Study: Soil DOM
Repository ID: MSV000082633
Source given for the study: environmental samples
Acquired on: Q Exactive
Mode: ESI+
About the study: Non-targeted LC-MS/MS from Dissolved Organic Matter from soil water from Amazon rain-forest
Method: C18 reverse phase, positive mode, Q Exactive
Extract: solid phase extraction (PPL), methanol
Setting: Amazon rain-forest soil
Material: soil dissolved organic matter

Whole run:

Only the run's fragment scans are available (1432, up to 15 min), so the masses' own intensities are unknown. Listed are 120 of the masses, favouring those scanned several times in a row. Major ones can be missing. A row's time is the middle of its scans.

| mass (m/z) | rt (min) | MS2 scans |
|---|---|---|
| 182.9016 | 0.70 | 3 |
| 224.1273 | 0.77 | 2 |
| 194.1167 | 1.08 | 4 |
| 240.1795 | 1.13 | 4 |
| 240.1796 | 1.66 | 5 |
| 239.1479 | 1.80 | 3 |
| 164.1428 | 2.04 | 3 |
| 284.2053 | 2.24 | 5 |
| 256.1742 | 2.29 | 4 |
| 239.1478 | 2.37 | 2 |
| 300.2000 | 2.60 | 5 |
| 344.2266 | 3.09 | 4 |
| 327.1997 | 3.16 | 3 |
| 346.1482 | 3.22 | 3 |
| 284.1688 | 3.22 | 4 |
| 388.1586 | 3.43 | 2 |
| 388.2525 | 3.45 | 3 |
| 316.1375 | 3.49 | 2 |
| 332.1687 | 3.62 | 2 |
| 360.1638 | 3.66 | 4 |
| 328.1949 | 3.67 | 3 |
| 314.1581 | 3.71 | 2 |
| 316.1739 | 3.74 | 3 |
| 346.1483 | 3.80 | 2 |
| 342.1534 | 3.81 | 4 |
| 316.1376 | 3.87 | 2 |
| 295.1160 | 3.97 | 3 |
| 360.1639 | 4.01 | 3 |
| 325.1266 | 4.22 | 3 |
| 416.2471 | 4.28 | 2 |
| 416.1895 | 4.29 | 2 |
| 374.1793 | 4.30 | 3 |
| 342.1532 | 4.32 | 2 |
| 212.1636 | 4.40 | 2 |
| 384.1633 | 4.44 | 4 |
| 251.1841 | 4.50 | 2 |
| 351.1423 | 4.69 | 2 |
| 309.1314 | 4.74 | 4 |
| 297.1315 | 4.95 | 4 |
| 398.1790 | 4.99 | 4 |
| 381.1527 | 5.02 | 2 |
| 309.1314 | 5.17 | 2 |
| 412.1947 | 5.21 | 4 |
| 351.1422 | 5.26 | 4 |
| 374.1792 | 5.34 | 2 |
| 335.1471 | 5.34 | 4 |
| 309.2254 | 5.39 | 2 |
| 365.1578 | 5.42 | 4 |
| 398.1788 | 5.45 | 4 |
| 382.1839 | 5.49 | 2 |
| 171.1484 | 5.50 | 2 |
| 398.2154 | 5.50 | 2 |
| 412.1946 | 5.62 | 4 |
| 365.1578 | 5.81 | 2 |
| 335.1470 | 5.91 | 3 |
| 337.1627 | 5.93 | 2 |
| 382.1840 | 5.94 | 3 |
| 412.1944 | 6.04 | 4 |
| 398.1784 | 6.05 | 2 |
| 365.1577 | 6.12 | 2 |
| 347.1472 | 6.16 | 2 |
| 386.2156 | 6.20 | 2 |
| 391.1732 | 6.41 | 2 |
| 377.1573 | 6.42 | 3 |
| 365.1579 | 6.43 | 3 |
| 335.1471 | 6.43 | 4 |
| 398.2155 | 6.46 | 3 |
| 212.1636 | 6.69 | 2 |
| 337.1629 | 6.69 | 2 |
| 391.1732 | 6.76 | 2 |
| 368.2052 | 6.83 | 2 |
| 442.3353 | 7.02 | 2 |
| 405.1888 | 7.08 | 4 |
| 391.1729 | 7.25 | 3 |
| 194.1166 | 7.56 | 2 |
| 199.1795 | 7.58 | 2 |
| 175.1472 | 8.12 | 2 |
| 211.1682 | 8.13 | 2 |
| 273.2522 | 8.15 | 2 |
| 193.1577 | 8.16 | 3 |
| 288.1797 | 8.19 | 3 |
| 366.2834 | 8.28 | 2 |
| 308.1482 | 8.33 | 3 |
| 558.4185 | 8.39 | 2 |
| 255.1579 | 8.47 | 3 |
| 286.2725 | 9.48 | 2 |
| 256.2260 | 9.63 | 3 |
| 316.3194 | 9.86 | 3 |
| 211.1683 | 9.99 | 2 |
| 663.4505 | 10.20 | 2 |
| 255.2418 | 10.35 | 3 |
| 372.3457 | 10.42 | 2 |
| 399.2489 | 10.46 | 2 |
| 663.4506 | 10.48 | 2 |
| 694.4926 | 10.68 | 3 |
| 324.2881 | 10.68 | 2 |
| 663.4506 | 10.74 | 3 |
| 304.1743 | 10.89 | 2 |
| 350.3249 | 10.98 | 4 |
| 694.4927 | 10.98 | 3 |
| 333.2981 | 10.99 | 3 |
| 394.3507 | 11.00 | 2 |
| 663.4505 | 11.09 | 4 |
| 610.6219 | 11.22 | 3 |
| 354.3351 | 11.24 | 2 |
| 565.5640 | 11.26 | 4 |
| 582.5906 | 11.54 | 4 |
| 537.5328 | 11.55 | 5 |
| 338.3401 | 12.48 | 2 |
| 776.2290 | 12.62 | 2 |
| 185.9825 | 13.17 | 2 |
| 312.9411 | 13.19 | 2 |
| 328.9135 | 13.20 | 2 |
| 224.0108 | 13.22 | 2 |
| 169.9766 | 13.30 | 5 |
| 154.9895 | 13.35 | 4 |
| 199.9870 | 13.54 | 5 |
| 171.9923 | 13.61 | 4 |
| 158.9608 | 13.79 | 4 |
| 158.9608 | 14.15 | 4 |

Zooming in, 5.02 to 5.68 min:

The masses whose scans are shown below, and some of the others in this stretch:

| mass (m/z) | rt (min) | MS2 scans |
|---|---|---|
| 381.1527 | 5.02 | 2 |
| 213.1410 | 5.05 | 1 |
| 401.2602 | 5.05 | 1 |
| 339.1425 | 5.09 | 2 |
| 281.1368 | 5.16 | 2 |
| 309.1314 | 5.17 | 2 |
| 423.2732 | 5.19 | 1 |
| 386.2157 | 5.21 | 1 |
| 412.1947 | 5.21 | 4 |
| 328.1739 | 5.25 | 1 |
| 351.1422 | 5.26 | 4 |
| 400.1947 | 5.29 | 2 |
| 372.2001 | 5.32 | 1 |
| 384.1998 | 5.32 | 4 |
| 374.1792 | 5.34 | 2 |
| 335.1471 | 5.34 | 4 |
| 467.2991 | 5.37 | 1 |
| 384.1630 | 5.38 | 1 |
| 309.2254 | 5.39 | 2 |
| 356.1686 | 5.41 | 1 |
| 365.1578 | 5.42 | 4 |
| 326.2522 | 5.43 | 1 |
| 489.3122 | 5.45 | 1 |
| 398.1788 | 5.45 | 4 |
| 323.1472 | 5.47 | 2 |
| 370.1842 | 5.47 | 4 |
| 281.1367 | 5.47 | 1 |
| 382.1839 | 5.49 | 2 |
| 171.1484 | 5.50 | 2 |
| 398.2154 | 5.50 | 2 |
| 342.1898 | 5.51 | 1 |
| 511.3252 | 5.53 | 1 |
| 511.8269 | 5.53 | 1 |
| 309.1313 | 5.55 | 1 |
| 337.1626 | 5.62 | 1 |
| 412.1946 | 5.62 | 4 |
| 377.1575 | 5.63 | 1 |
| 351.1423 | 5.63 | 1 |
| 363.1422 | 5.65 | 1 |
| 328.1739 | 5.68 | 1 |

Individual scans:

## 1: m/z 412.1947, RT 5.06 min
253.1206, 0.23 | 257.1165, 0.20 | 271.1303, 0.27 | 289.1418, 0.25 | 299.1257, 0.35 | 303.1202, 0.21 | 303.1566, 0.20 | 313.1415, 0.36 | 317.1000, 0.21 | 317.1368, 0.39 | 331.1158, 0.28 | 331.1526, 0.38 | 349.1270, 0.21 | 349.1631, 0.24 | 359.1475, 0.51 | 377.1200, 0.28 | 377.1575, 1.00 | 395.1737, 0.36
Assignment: Likely formula C20H26O8 ([M+NH4]+, ion C20H30NO8+). Estimated probability 0.96.
Peak formulas, by exact mass: 377.1575 C20H25O7+ (H2O + NH3 lost); 359.1475 C20H23O6+ (2 H2O + NH3 lost); 349.1631 C19H25O6+ (CH5NO2 lost); 349.1270 C18H21O7+; 331.1526 C19H23O5+; 331.1158 C18H19O6+; 317.1368 C18H21O5+; 317.1000 C17H17O6+; 313.1415 C19H21O4+; 299.1257 C18H19O4+; 289.1418 C17H21O4+; 253.1206 C17H17O2+

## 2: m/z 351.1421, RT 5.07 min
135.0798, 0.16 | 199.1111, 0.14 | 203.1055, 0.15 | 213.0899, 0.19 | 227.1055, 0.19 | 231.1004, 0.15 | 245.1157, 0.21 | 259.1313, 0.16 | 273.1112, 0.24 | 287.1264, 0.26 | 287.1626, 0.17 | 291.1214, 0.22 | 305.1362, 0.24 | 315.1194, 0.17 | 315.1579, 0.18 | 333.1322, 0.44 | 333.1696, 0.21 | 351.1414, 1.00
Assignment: Composition C18H23O7+; not identified further. Estimated probability 1.00.
Peak formulas, by exact mass: 351.1414 precursor; 333.1322 C18H21O6+ (H2O lost); 305.1362 C17H21O5+ (CH2O2 lost); 291.1214 C16H19O5+ (C2H4O2 lost); 287.1264 C17H19O4+ (CH2O2 + H2O lost); 273.1112 C16H17O4+ (C2H6O3 lost); 259.1313 C16H19O3+ (C2H4O4 lost); 245.1157 C15H17O3+; 231.1004 C14H15O3+; 227.1055 C15H15O2+; 213.0899 C14H13O2+; 203.1055 C13H15O2+; 199.1111 C14H15O+; 135.0798 C9H11O+

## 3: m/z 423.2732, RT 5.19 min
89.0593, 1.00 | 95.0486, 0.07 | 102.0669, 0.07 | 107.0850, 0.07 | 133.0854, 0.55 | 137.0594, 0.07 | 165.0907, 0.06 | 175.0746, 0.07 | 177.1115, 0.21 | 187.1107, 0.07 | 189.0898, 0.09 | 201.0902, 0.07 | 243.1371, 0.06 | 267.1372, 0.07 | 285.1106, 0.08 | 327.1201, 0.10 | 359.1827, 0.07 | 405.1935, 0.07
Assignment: Small ions: 165.0907 C10H13O2+, 137.0594 C8H9O2+, 133.0854 C6H13O3+, 107.0850 C8H11+, 95.0486 C6H7O+, 89.0593 C4H9O2+. Commonly read as 133.0854 (polyethylene glycol unit), 89.0593 (polyethylene glycol unit), though other structures fit. Candidate ion formulas, none certain: C24H39O6+, score 0.28.

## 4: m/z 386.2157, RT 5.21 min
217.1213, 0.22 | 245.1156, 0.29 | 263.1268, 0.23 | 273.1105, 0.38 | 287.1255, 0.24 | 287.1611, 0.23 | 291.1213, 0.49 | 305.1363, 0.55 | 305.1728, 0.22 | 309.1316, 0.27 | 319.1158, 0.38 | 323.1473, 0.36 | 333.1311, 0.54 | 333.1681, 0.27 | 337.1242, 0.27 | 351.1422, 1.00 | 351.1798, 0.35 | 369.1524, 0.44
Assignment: Likely formula C19H28O7 ([M+NH4]+, ion C19H32NO7+). Estimated probability 0.93.
Peak formulas, by exact mass: 351.1798 C19H27O6+ (H2O + NH3 lost); 333.1681 C19H25O5+ (2 H2O + NH3 lost); 323.1473 C17H23O6+; 309.1316 C16H21O6+; 305.1728 C18H25O4+; 305.1363 C17H21O5+; 291.1213 C16H19O5+; 287.1255 C17H19O4+; 273.1105 C16H17O4+

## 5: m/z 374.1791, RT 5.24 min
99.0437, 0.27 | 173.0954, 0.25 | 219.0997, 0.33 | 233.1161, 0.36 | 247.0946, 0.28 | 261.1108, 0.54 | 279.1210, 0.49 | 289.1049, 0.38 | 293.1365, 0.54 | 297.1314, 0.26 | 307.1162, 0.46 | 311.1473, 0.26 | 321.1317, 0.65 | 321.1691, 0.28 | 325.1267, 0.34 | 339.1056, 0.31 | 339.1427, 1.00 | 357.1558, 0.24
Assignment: Likely formula C17H24O8 ([M+NH4]+, ion C17H28NO8+). Estimated probability 0.97.
Peak formulas, by exact mass: 339.1427 C17H23O7+ (H2O + NH3 lost); 325.1267 C16H21O7+; 321.1317 C17H21O6+ (2 H2O + NH3 lost); 311.1473 C16H23O6+ (CH5NO2 lost); 307.1162 C16H19O6+; 297.1314 C15H21O6+ (C2H7NO2 lost); 293.1365 C16H21O5+; 289.1049 C16H17O5+; 279.1210 C15H19O5+; 261.1108 C15H17O4+; 247.0946 C14H15O4+; 233.1161 C14H17O3+; 173.0954 C12H13O+; 99.0437 C5H7O2+

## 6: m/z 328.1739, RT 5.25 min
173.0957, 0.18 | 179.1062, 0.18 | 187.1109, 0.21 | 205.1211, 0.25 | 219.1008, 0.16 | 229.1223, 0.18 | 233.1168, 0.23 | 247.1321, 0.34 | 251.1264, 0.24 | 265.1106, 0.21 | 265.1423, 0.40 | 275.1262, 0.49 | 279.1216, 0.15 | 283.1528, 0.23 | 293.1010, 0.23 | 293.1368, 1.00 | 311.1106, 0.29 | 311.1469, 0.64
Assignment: Likely formula C16H22O6 ([M+NH4]+, ion C16H26NO6+). Estimated probability 0.98.
Peak formulas, by exact mass: 311.1469 C16H23O6+ (NH3 lost); 293.1368 C16H21O5+ (H2O + NH3 lost); 283.1528 C15H23O5+ (CH3NO lost); 279.1216 C15H19O5+; 275.1262 C16H19O4+ (2 H2O + NH3 lost); 265.1423 C15H21O4+ (CH5NO2 lost); 251.1264 C14H19O4+ (C2H7NO2 lost); 247.1321 C15H19O3+; 233.1168 C14H17O3+; 229.1223 C15H17O2+; 219.1008 C13H15O3+; 205.1211 C13H17O2+; 187.1109 C13H15O+; 179.1062 C11H15O2+; 173.0957 C12H13O+

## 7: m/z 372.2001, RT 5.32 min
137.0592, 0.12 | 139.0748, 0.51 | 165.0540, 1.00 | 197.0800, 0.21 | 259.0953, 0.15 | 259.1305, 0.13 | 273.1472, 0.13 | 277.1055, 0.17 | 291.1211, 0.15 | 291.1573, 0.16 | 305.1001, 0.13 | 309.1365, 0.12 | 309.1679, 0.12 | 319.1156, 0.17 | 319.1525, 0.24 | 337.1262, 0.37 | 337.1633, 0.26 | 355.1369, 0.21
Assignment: Likely formula C18H26O7 ([M+NH4]+, ion C18H30NO7+). Estimated probability 0.95.
Peak formulas, by exact mass: 337.1633 C18H25O6+ (H2O + NH3 lost); 319.1525 C18H23O5+ (2 H2O + NH3 lost); 309.1679 C17H25O5+ (CH5NO2 lost); 291.1573 C17H23O4+; 291.1211 C16H19O5+; 277.1055 C15H17O5+; 273.1472 C17H21O3+; 259.0953 C15H15O4+; 197.0800 C10H13O4+; 165.0540 C9H9O3+; 139.0748 C8H11O2+; 137.0592 C8H9O2+

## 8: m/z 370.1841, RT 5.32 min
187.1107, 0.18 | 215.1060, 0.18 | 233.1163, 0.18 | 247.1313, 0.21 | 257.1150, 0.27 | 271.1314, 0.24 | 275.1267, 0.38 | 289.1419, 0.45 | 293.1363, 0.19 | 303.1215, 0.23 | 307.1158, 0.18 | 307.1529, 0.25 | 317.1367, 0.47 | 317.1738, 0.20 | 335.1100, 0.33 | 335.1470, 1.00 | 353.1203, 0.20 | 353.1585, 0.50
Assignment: Likely formula C18H24O7 ([M+NH4]+, ion C18H28NO7+). Estimated probability 0.95.
Peak formulas, by exact mass: 353.1585 C18H25O7+ (NH3 lost); 335.1470 C18H23O6+ (H2O + NH3 lost); 317.1367 C18H21O5+ (2 H2O + NH3 lost); 307.1529 C17H23O5+ (CH5NO2 lost); 307.1158 C16H19O6+; 303.1215 C17H19O5+; 293.1363 C16H21O5+ (C2H7NO2 lost); 289.1419 C17H21O4+; 275.1267 C16H19O4+; 271.1314 C17H19O3+; 247.1313 C15H19O3+; 233.1163 C14H17O3+; 187.1107 C13H15O+

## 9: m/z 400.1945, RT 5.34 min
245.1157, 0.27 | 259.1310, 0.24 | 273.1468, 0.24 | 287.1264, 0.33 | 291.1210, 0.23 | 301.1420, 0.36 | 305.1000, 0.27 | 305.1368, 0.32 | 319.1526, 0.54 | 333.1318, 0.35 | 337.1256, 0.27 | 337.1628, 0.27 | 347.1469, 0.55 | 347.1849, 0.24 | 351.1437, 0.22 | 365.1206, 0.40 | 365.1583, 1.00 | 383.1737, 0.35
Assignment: Likely formula C19H26O8 ([M+NH4]+, ion C19H30NO8+). Estimated probability 0.95.
Peak formulas, by exact mass: 365.1583 C19H25O7+ (H2O + NH3 lost); 351.1437 C18H23O7+; 347.1469 C19H23O6+ (2 H2O + NH3 lost); 337.1628 C18H25O6+ (CH5NO2 lost); 337.1256 C17H21O7+; 333.1318 C18H21O6+; 319.1526 C18H23O5+; 305.1368 C17H21O5+; 305.1000 C16H17O6+; 301.1420 C18H21O4+; 291.1210 C16H19O5+; 287.1264 C17H19O4+; 273.1468 C17H21O3+; 259.1310 C16H19O3+

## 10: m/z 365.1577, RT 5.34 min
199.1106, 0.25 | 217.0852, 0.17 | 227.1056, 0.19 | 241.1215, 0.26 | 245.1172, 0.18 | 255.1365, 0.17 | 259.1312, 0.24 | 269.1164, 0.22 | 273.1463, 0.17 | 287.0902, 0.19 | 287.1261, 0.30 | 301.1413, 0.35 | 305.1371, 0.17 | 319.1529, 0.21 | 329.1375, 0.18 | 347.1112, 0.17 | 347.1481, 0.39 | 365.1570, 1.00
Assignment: Composition C19H25O7+; not identified further. Estimated probability 1.00.
Peak formulas, by exact mass: 365.1570 precursor; 347.1481 C19H23O6+ (H2O lost); 329.1375 C19H21O5+ (2 H2O lost); 319.1529 C18H23O5+ (CH2O2 lost); 305.1371 C17H21O5+ (C2H4O2 lost); 301.1413 C18H21O4+ (CH2O2 + H2O lost); 287.1261 C17H19O4+ (C2H6O3 lost); 287.0902 C16H15O5+; 269.1164 C17H17O3+; 259.1312 C16H19O3+; 255.1365 C17H19O2+; 245.1172 C15H17O3+; 241.1215 C16H17O2+; 227.1056 C15H15O2+; 217.0852 C13H13O3+; 199.1106 C14H15O+

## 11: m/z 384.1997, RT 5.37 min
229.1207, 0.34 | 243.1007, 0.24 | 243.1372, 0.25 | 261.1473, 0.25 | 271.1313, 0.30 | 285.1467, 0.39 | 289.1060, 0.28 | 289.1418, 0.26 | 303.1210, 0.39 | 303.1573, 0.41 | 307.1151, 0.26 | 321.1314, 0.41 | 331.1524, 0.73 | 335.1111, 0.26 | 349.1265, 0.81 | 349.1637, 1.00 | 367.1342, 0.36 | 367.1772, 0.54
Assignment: Likely formula C19H26O7 ([M+NH4]+, ion C19H30NO7+). Estimated probability 0.95.
Peak formulas, by exact mass: 349.1637 C19H25O6+ (H2O + NH3 lost); 331.1524 C19H23O5+ (2 H2O + NH3 lost); 321.1314 C17H21O6+; 303.1573 C18H23O4+; 303.1210 C17H19O5+; 289.1418 C17H21O4+; 289.1060 C16H17O5+; 285.1467 C18H21O3+; 271.1313 C17H19O3+; 261.1473 C16H21O3+; 243.1372 C16H19O2+

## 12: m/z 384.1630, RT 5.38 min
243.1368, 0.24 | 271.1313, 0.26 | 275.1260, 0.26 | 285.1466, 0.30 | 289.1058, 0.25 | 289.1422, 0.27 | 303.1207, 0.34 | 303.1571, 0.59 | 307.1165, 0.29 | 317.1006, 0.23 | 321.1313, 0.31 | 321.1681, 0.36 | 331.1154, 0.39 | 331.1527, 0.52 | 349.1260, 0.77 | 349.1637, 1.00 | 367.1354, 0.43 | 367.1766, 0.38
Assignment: Likely formula C18H22O8 ([M+NH4]+, ion C18H26NO8+). Estimated probability 0.97.
Peak formulas, by exact mass: 349.1260 C18H21O7+ (H2O + NH3 lost); 331.1154 C18H19O6+ (2 H2O + NH3 lost); 321.1313 C17H21O6+ (CH5NO2 lost); 317.1006 C17H17O6+; 307.1165 C16H19O6+ (C2H7NO2 lost); 303.1207 C17H19O5+; 289.1422 C17H21O4+ (CH5NO4 lost); 289.1058 C16H17O5+; 275.1260 C16H19O4+; 271.1313 C17H19O3+; 243.1368 C16H19O2+

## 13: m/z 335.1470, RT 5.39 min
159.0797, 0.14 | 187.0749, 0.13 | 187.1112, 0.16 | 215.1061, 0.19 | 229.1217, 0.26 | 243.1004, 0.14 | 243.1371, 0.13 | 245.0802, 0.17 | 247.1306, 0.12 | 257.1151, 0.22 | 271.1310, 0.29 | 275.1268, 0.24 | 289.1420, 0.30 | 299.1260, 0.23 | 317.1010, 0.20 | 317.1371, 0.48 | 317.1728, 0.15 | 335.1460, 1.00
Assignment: Composition C18H23O6+; not identified further. Estimated probability 1.00.
Peak formulas, by exact mass: 335.1460 precursor; 317.1371 C18H21O5+ (H2O lost); 299.1260 C18H19O4+ (2 H2O lost); 289.1420 C17H21O4+ (CH2O2 lost); 275.1268 C16H19O4+ (C2H4O2 lost); 271.1310 C17H19O3+ (CH2O2 + H2O lost); 245.0802 C14H13O4+ (C4H10O2 lost); 243.1371 C16H19O2+ (C2H4O4 lost); 243.1004 C15H15O3+ (C3H8O3 lost); 229.1217 C15H17O2+; 215.1061 C14H15O2+; 187.1112 C13H15O+; 187.0749 C12H11O2+; 159.0797 C11H11O+

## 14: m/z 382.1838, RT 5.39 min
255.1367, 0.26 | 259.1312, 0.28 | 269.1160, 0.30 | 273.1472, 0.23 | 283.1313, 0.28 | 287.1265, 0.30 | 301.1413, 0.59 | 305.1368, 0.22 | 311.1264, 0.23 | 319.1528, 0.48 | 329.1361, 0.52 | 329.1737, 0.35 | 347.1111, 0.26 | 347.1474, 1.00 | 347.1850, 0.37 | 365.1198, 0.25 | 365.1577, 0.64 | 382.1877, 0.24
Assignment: Likely formula C19H24O7 ([M+NH4]+, ion C19H28NO7+). Estimated probability 0.95.
Peak formulas, by exact mass: 382.1877 precursor; 365.1577 C19H25O7+ (NH3 lost); 347.1474 C19H23O6+ (H2O + NH3 lost); 329.1361 C19H21O5+ (2 H2O + NH3 lost); 319.1528 C18H23O5+ (CH5NO2 lost); 311.1264 C19H19O4+; 305.1368 C17H21O5+ (C2H7NO2 lost); 301.1413 C18H21O4+; 287.1265 C17H19O4+; 283.1313 C18H19O3+; 273.1472 C17H21O3+; 269.1160 C17H17O3+; 259.1312 C16H19O3+; 255.1367 C17H19O2+

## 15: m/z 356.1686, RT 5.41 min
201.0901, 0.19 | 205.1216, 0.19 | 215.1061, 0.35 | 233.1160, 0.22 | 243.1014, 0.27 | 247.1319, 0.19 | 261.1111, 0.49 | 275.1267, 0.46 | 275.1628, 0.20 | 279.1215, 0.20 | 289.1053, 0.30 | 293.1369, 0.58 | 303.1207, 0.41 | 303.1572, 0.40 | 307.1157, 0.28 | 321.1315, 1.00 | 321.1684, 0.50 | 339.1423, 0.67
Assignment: Likely formula C17H22O7 ([M+NH4]+, ion C17H26NO7+). Estimated probability 0.97.
Peak formulas, by exact mass: 339.1423 C17H23O7+ (NH3 lost); 321.1315 C17H21O6+ (H2O + NH3 lost); 307.1157 C16H19O6+; 303.1207 C17H19O5+ (2 H2O + NH3 lost); 293.1369 C16H21O5+ (CH5NO2 lost); 289.1053 C16H17O5+; 279.1215 C15H19O5+ (C2H7NO2 lost); 275.1267 C16H19O4+; 261.1111 C15H17O4+; 247.1319 C15H19O3+; 243.1014 C15H15O3+; 233.1160 C14H17O3+; 215.1061 C14H15O2+; 205.1216 C13H17O2+

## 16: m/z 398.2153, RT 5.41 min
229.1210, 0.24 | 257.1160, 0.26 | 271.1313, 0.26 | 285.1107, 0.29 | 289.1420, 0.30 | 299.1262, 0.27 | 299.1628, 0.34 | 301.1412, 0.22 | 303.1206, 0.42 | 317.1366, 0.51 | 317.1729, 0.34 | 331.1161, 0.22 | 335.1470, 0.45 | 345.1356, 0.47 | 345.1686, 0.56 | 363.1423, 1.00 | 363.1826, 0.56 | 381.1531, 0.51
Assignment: Likely formula C20H28O7 ([M+NH4]+, ion C20H32NO7+).

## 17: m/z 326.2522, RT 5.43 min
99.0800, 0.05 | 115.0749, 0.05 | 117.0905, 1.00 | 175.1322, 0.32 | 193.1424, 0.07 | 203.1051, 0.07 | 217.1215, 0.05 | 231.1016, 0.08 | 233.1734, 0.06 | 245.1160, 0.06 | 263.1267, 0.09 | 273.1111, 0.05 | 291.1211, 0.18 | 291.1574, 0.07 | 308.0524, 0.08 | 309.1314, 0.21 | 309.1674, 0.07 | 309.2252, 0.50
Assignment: Likely formula C15H32O6 ([M+NH4]+, ion C15H36NO6+). Estimated probability 0.98. Class: Organooxygen compounds.
Peak formulas, by exact mass: 309.2252 C15H33O6+ (NH3 lost); 233.1734 C12H25O4+; 193.1424 C9H21O4+; 175.1322 C9H19O3+; 117.0905 C6H13O2+; 115.0749 C6H11O2+; 99.0800 C6H11O+

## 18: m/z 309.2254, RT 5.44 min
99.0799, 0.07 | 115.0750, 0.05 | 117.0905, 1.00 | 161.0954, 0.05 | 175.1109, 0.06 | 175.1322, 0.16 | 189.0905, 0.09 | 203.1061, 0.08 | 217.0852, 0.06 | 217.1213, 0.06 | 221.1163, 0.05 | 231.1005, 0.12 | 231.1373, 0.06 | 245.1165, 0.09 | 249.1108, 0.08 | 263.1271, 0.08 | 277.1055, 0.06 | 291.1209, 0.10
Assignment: Appears at about the same time as scan 17, and together they fit one molecule, C15H32O6, as [M+NH4]+ there and [M+H]+ here. [M+H]+ of C15H32O6; a weak lead is PPG (5), CC(O)COC(C)COC(C)COC(C)COC(C)CO or something close to it. Estimated probability 0.55.
Peak formulas, by exact mass: 175.1322 C9H19O3+; 161.0954 C11H13O+; 117.0905 C6H13O2+; 115.0750 C6H11O2+; 99.0799 C6H11O+

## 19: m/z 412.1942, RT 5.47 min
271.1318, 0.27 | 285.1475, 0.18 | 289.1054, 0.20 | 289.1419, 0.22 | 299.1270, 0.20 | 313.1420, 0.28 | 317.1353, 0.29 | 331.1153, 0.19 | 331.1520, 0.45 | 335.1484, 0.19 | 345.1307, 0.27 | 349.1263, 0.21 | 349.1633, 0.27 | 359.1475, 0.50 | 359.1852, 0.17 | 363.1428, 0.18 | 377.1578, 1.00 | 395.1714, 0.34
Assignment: Likely formula C20H26O8 ([M+NH4]+, ion C20H30NO8+). Estimated probability 0.96.
Peak formulas, by exact mass: 377.1578 C20H25O7+ (H2O + NH3 lost); 363.1428 C19H23O7+; 359.1475 C20H23O6+ (2 H2O + NH3 lost); 349.1633 C19H25O6+ (CH5NO2 lost); 349.1263 C18H21O7+; 345.1307 C19H21O6+; 335.1484 C18H23O6+ (C2H7NO2 lost); 331.1520 C19H23O5+; 331.1153 C18H19O6+; 313.1420 C19H21O4+; 299.1270 C18H19O4+; 289.1419 C17H21O4+; 285.1475 C18H21O3+; 271.1318 C17H19O3+

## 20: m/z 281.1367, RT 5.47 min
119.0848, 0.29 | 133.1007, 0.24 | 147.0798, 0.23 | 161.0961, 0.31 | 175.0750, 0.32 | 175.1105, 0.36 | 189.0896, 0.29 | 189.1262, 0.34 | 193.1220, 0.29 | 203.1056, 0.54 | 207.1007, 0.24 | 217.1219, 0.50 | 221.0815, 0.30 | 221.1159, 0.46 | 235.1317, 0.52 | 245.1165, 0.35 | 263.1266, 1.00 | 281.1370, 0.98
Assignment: Composition C15H21O5+; not identified further. Estimated probability 1.00.
Peak formulas, by exact mass: 281.1370 precursor; 263.1266 C15H19O4+ (H2O lost); 245.1165 C15H17O3+ (2 H2O lost); 235.1317 C14H19O3+ (CH2O2 lost); 221.1159 C13H17O3+ (C2H4O2 lost); 217.1219 C14H17O2+ (CH2O2 + H2O lost); 207.1007 C12H15O3+ (C3H6O2 lost); 203.1056 C13H15O2+ (C2H6O3 lost); 193.1220 C12H17O2+ (C3H4O3 lost); 189.1262 C13H17O+ (C2H4O4 lost); 189.0896 C12H13O2+ (C3H8O3 lost); 175.1105 C12H15O+; 175.0750 C11H11O2+; 161.0961 C11H13O+; 147.0798 C10H11O+; 133.1007 C10H13+; 119.0848 C9H11+

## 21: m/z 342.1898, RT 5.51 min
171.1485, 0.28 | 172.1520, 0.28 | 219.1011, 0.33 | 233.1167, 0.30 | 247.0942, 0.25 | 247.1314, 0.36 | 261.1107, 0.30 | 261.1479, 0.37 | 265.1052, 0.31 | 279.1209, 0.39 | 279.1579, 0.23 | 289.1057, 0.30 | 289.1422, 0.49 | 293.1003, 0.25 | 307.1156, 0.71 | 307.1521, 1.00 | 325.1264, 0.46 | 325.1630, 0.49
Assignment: Probably not a sample metabolite as such: calcium adduct ion, CaC11H32N3O6+. Estimated probability 0.64.

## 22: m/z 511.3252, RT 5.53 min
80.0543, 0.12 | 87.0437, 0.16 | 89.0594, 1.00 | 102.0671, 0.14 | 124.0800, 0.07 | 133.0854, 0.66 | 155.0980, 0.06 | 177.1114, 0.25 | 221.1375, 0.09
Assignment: Small ions: 133.0854 C6H13O3+, 89.0594 C4H9O2+, 87.0437 C4H7O2+. Commonly read as 133.0854 (polyethylene glycol unit), 89.0594 (polyethylene glycol unit), though other structures fit. Candidate ion formulas, none certain: C28H47O8+, score 0.21.

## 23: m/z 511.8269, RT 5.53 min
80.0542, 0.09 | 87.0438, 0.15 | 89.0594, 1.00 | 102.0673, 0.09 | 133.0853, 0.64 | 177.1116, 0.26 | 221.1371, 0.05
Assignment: Small ions: 133.0853 C6H13O3+, 89.0594 C4H9O2+, 87.0438 C4H7O2+. Commonly read as 133.0853 (polyethylene glycol unit), 89.0594 (polyethylene glycol unit), though other structures fit.

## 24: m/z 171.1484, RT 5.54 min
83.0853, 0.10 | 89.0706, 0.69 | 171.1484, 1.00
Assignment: Likely formula C9H18N2O ([M+H]+, ion C9H19N2O+). Estimated probability 0.94.
Chance of each structure for C9H18N2O [M+H]+: 0.08 2-amino-N-cyclohexylpropanamide, CC(N)C(=O)NC1CCCCC1; 0.04 2-(methylamino)-N-(1-methylcyclopentyl)acetamide, CNCC(=O)NC1(C)CCCC1; 0.04 1-Cyclohexyl-3-ethylurea, CCNC(=O)NC1CCCCC1; 0.84 not listed
Peak formulas, by exact mass: 171.1484 precursor; 89.0706 C3H9N2O+ (C6H10 lost); 83.0853 C6H11+ (C3H8N2O lost)

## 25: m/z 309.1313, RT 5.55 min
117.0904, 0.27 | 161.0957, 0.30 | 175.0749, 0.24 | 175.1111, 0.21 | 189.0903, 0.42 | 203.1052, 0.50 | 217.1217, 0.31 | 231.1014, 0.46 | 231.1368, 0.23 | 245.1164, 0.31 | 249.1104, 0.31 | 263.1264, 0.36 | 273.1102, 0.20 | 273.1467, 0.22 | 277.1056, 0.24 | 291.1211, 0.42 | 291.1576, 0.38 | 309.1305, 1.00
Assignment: Composition C16H21O6+; not identified further. Estimated probability 0.98.
Peak formulas, by exact mass: 309.1305 precursor; 291.1211 C16H19O5+ (H2O lost); 277.1056 C15H17O5+ (CH4O lost); 273.1102 C16H17O4+ (2 H2O lost); 263.1264 C15H19O4+ (CH2O2 lost); 249.1104 C14H17O4+ (C2H4O2 lost); 245.1164 C15H17O3+ (CH2O2 + H2O lost); 231.1368 C15H19O2+ (CH2O4 lost); 231.1014 C14H15O3+ (C2H6O3 lost); 217.1217 C14H17O2+ (C2H4O4 lost); 203.1052 C13H15O2+; 189.0903 C12H13O2+; 175.1111 C12H15O+; 175.0749 C11H11O2+; 161.0957 C11H13O+; 117.0904 C6H13O2+

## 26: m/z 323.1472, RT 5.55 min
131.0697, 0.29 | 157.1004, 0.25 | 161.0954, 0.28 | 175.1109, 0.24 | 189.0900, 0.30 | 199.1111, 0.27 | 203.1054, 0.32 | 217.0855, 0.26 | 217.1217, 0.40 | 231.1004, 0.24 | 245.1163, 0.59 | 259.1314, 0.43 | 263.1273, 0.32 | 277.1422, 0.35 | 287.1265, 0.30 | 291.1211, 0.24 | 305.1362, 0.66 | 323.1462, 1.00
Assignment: Composition C17H23O6+; not identified further. Estimated probability 1.00.
Peak formulas, by exact mass: 323.1462 precursor; 305.1362 C17H21O5+ (H2O lost); 291.1211 C16H19O5+ (CH4O lost); 287.1265 C17H19O4+ (2 H2O lost); 277.1422 C16H21O4+ (CH2O2 lost); 263.1273 C15H19O4+ (C2H4O2 lost); 259.1314 C16H19O3+ (CH2O2 + H2O lost); 245.1163 C15H17O3+ (C2H6O3 lost); 231.1004 C14H15O3+ (C3H8O3 lost); 217.1217 C14H17O2+; 217.0855 C13H13O3+; 203.1054 C13H15O2+; 199.1111 C14H15O+; 189.0900 C12H13O2+; 175.1109 C12H15O+; 161.0954 C11H13O+; 157.1004 C12H13+; 131.0697 C6H11O3+

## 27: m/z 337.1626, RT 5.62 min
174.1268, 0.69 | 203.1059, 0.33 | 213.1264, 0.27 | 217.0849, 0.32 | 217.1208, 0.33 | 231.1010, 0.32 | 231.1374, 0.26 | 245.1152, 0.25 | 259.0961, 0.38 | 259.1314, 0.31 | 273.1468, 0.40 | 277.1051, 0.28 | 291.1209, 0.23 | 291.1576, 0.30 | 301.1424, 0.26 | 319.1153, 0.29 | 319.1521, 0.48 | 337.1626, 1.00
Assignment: Likely formula C18H24O6 ([M+H]+, ion C18H25O6+). Estimated probability 0.83.
Peak formulas, by exact mass: 337.1626 precursor; 319.1521 C18H23O5+ (H2O lost); 301.1424 C18H21O4+ (2 H2O lost); 291.1576 C17H23O4+ (CH2O2 lost); 291.1209 C16H19O5+ (C2H6O lost); 277.1051 C15H17O5+ (C3H8O lost); 273.1468 C17H21O3+ (CH2O2 + H2O lost); 259.1314 C16H19O3+ (C2H6O3 lost); 259.0961 C15H15O4+; 231.1374 C15H19O2+; 231.1010 C14H15O3+; 217.1208 C14H17O2+; 217.0849 C13H13O3+; 213.1264 C15H17O+; 203.1059 C13H15O2+

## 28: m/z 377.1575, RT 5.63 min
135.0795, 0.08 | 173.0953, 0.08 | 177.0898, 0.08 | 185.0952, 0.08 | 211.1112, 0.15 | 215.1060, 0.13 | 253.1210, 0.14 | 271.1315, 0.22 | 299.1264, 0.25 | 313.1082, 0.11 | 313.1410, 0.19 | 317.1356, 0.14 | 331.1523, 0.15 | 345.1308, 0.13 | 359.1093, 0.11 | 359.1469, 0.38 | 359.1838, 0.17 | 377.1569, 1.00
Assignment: Appears at about the same time as scan 19, and together they fit one molecule, C20H26O8, as [M+NH4]+ there and [M+H-H2O]+ here. So this ion is probably C20H25O7+.
Peak formulas, by exact mass: 377.1569 precursor; 359.1469 C20H23O6+ (H2O lost); 345.1308 C19H21O6+ (CH4O lost); 331.1523 C19H23O5+ (CH2O2 lost); 313.1410 C19H21O4+ (CH2O2 + H2O lost); 299.1264 C18H19O4+ (C2H6O3 lost); 271.1315 C17H19O3+; 253.1210 C17H17O2+; 215.1060 C14H15O2+; 211.1112 C15H15O+; 185.0952 C13H13O+; 177.0898 C11H13O2+; 173.0953 C12H13O+; 135.0795 C9H11O+

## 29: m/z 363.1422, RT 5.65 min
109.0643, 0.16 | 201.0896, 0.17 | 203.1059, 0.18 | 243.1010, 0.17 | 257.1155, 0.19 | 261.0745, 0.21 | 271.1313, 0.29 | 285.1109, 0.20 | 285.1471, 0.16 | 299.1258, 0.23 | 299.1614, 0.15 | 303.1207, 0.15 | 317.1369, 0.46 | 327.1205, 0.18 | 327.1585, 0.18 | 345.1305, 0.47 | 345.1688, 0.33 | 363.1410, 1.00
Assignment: Likely formula C19H22O7 ([M+H]+, ion C19H23O7+). Estimated probability 0.91.
Peak formulas, by exact mass: 363.1410 precursor; 327.1205 C19H19O5+ (2 H2O lost); 317.1369 C18H21O5+ (CH2O2 lost); 303.1207 C17H19O5+ (C2H4O2 lost); 299.1258 C18H19O4+ (CH2O2 + H2O lost); 285.1471 C18H21O3+ (CH2O4 lost); 285.1109 C17H17O4+ (C2H6O3 lost); 271.1313 C17H19O3+ (C2H4O4 lost); 261.0745 C14H13O5+; 257.1155 C16H17O3+; 243.1010 C15H15O3+; 203.1059 C13H15O2+; 201.0896 C13H13O2+; 109.0643 C7H9O+

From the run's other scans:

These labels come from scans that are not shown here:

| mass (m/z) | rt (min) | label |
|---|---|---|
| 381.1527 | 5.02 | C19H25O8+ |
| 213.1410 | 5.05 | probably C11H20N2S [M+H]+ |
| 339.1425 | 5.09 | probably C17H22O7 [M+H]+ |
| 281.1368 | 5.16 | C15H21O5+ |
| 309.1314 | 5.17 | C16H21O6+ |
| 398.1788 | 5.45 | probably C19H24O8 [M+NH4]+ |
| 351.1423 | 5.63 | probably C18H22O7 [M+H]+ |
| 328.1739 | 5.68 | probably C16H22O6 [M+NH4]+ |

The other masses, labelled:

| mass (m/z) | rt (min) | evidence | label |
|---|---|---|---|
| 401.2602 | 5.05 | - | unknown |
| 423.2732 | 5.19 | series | probably an ethoxylated polymer, in a series 44.026 Da apart in neutral mass |
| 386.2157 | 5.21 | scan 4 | probably C19H28O7 [M+NH4]+ |
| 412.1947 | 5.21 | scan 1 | probably C20H26O8 [M+NH4]+ |
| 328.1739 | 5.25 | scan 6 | probably C16H22O6 [M+NH4]+ |
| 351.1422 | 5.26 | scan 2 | C18H23O7+ |
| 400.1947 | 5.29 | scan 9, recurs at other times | probably C19H26O8 [M+NH4]+ (perhaps background, or a peak's tail) |
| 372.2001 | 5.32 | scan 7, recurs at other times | probably C18H26O7 [M+NH4]+ (perhaps background, or a peak's tail) |
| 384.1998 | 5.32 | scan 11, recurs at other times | probably C19H26O7 [M+NH4]+ (perhaps background, or a peak's tail) |
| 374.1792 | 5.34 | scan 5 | probably C17H24O8 [M+NH4]+ |
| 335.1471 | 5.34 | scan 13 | C18H23O6+ |
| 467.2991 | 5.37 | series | probably an ethoxylated polymer, in a series 44.026 Da apart in neutral mass |
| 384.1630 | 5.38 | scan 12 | probably C18H22O8 [M+NH4]+ |
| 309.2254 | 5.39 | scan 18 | tentatively PPG (5) or an isomer, C15H32O6 [M+H]+, usually a lab contaminant |
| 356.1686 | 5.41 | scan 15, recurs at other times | probably C17H22O7 [M+NH4]+ (perhaps background, or a peak's tail) |
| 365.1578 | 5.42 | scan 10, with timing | probably [M+H]+ of the molecule that gives 382.1839 (C19H24O7) |
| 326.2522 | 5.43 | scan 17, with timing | probably [M+NH4]+ of the molecule that gives 309.2254 (tentatively PPG (5) or an isomer), usually a lab contaminant |
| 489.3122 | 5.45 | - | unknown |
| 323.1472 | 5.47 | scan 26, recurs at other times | C17H23O6+ (perhaps background, or a peak's tail) |
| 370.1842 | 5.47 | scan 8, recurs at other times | probably C18H24O7 [M+NH4]+ (perhaps background, or a peak's tail) |
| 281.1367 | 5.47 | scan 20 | C15H21O5+ |
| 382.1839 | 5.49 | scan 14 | probably C19H24O7 [M+NH4]+ |
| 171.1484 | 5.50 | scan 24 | probably C9H18N2O [M+H]+ |
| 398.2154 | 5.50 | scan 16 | probably C20H28O7 [M+NH4]+ |
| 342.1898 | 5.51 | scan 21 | probably a calcium adduct ion |
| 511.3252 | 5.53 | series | probably an ethoxylated polymer, in a series 44.026 Da apart in neutral mass |
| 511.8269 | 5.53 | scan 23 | unknown |
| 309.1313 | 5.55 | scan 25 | C16H21O6+ |
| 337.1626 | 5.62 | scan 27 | probably C18H24O6 [M+H]+ |
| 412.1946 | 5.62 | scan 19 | probably C20H26O8 [M+NH4]+ |
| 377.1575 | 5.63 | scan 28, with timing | probably [M+H-H2O]+ of the molecule that gives 412.1946 (C20H26O8) |
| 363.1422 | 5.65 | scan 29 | probably C19H22O7 [M+H]+ |

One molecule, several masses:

- At 5.39 min, 2 masses probably come from one molecule, tentatively PPG (5) or an isomer (C15H32O6), usually a lab contaminant: 309.2254 [M+H]+ and 326.2522 [M+NH4]+.
- At 5.49 min, 2 masses probably come from one molecule, C19H24O7: 382.1839 [M+NH4]+ and 365.1578 [M+H]+.
- At 5.62 min, 2 masses probably come from one molecule, C20H26O8: 412.1946 [M+NH4]+ and 377.1575 [M+H-H2O]+.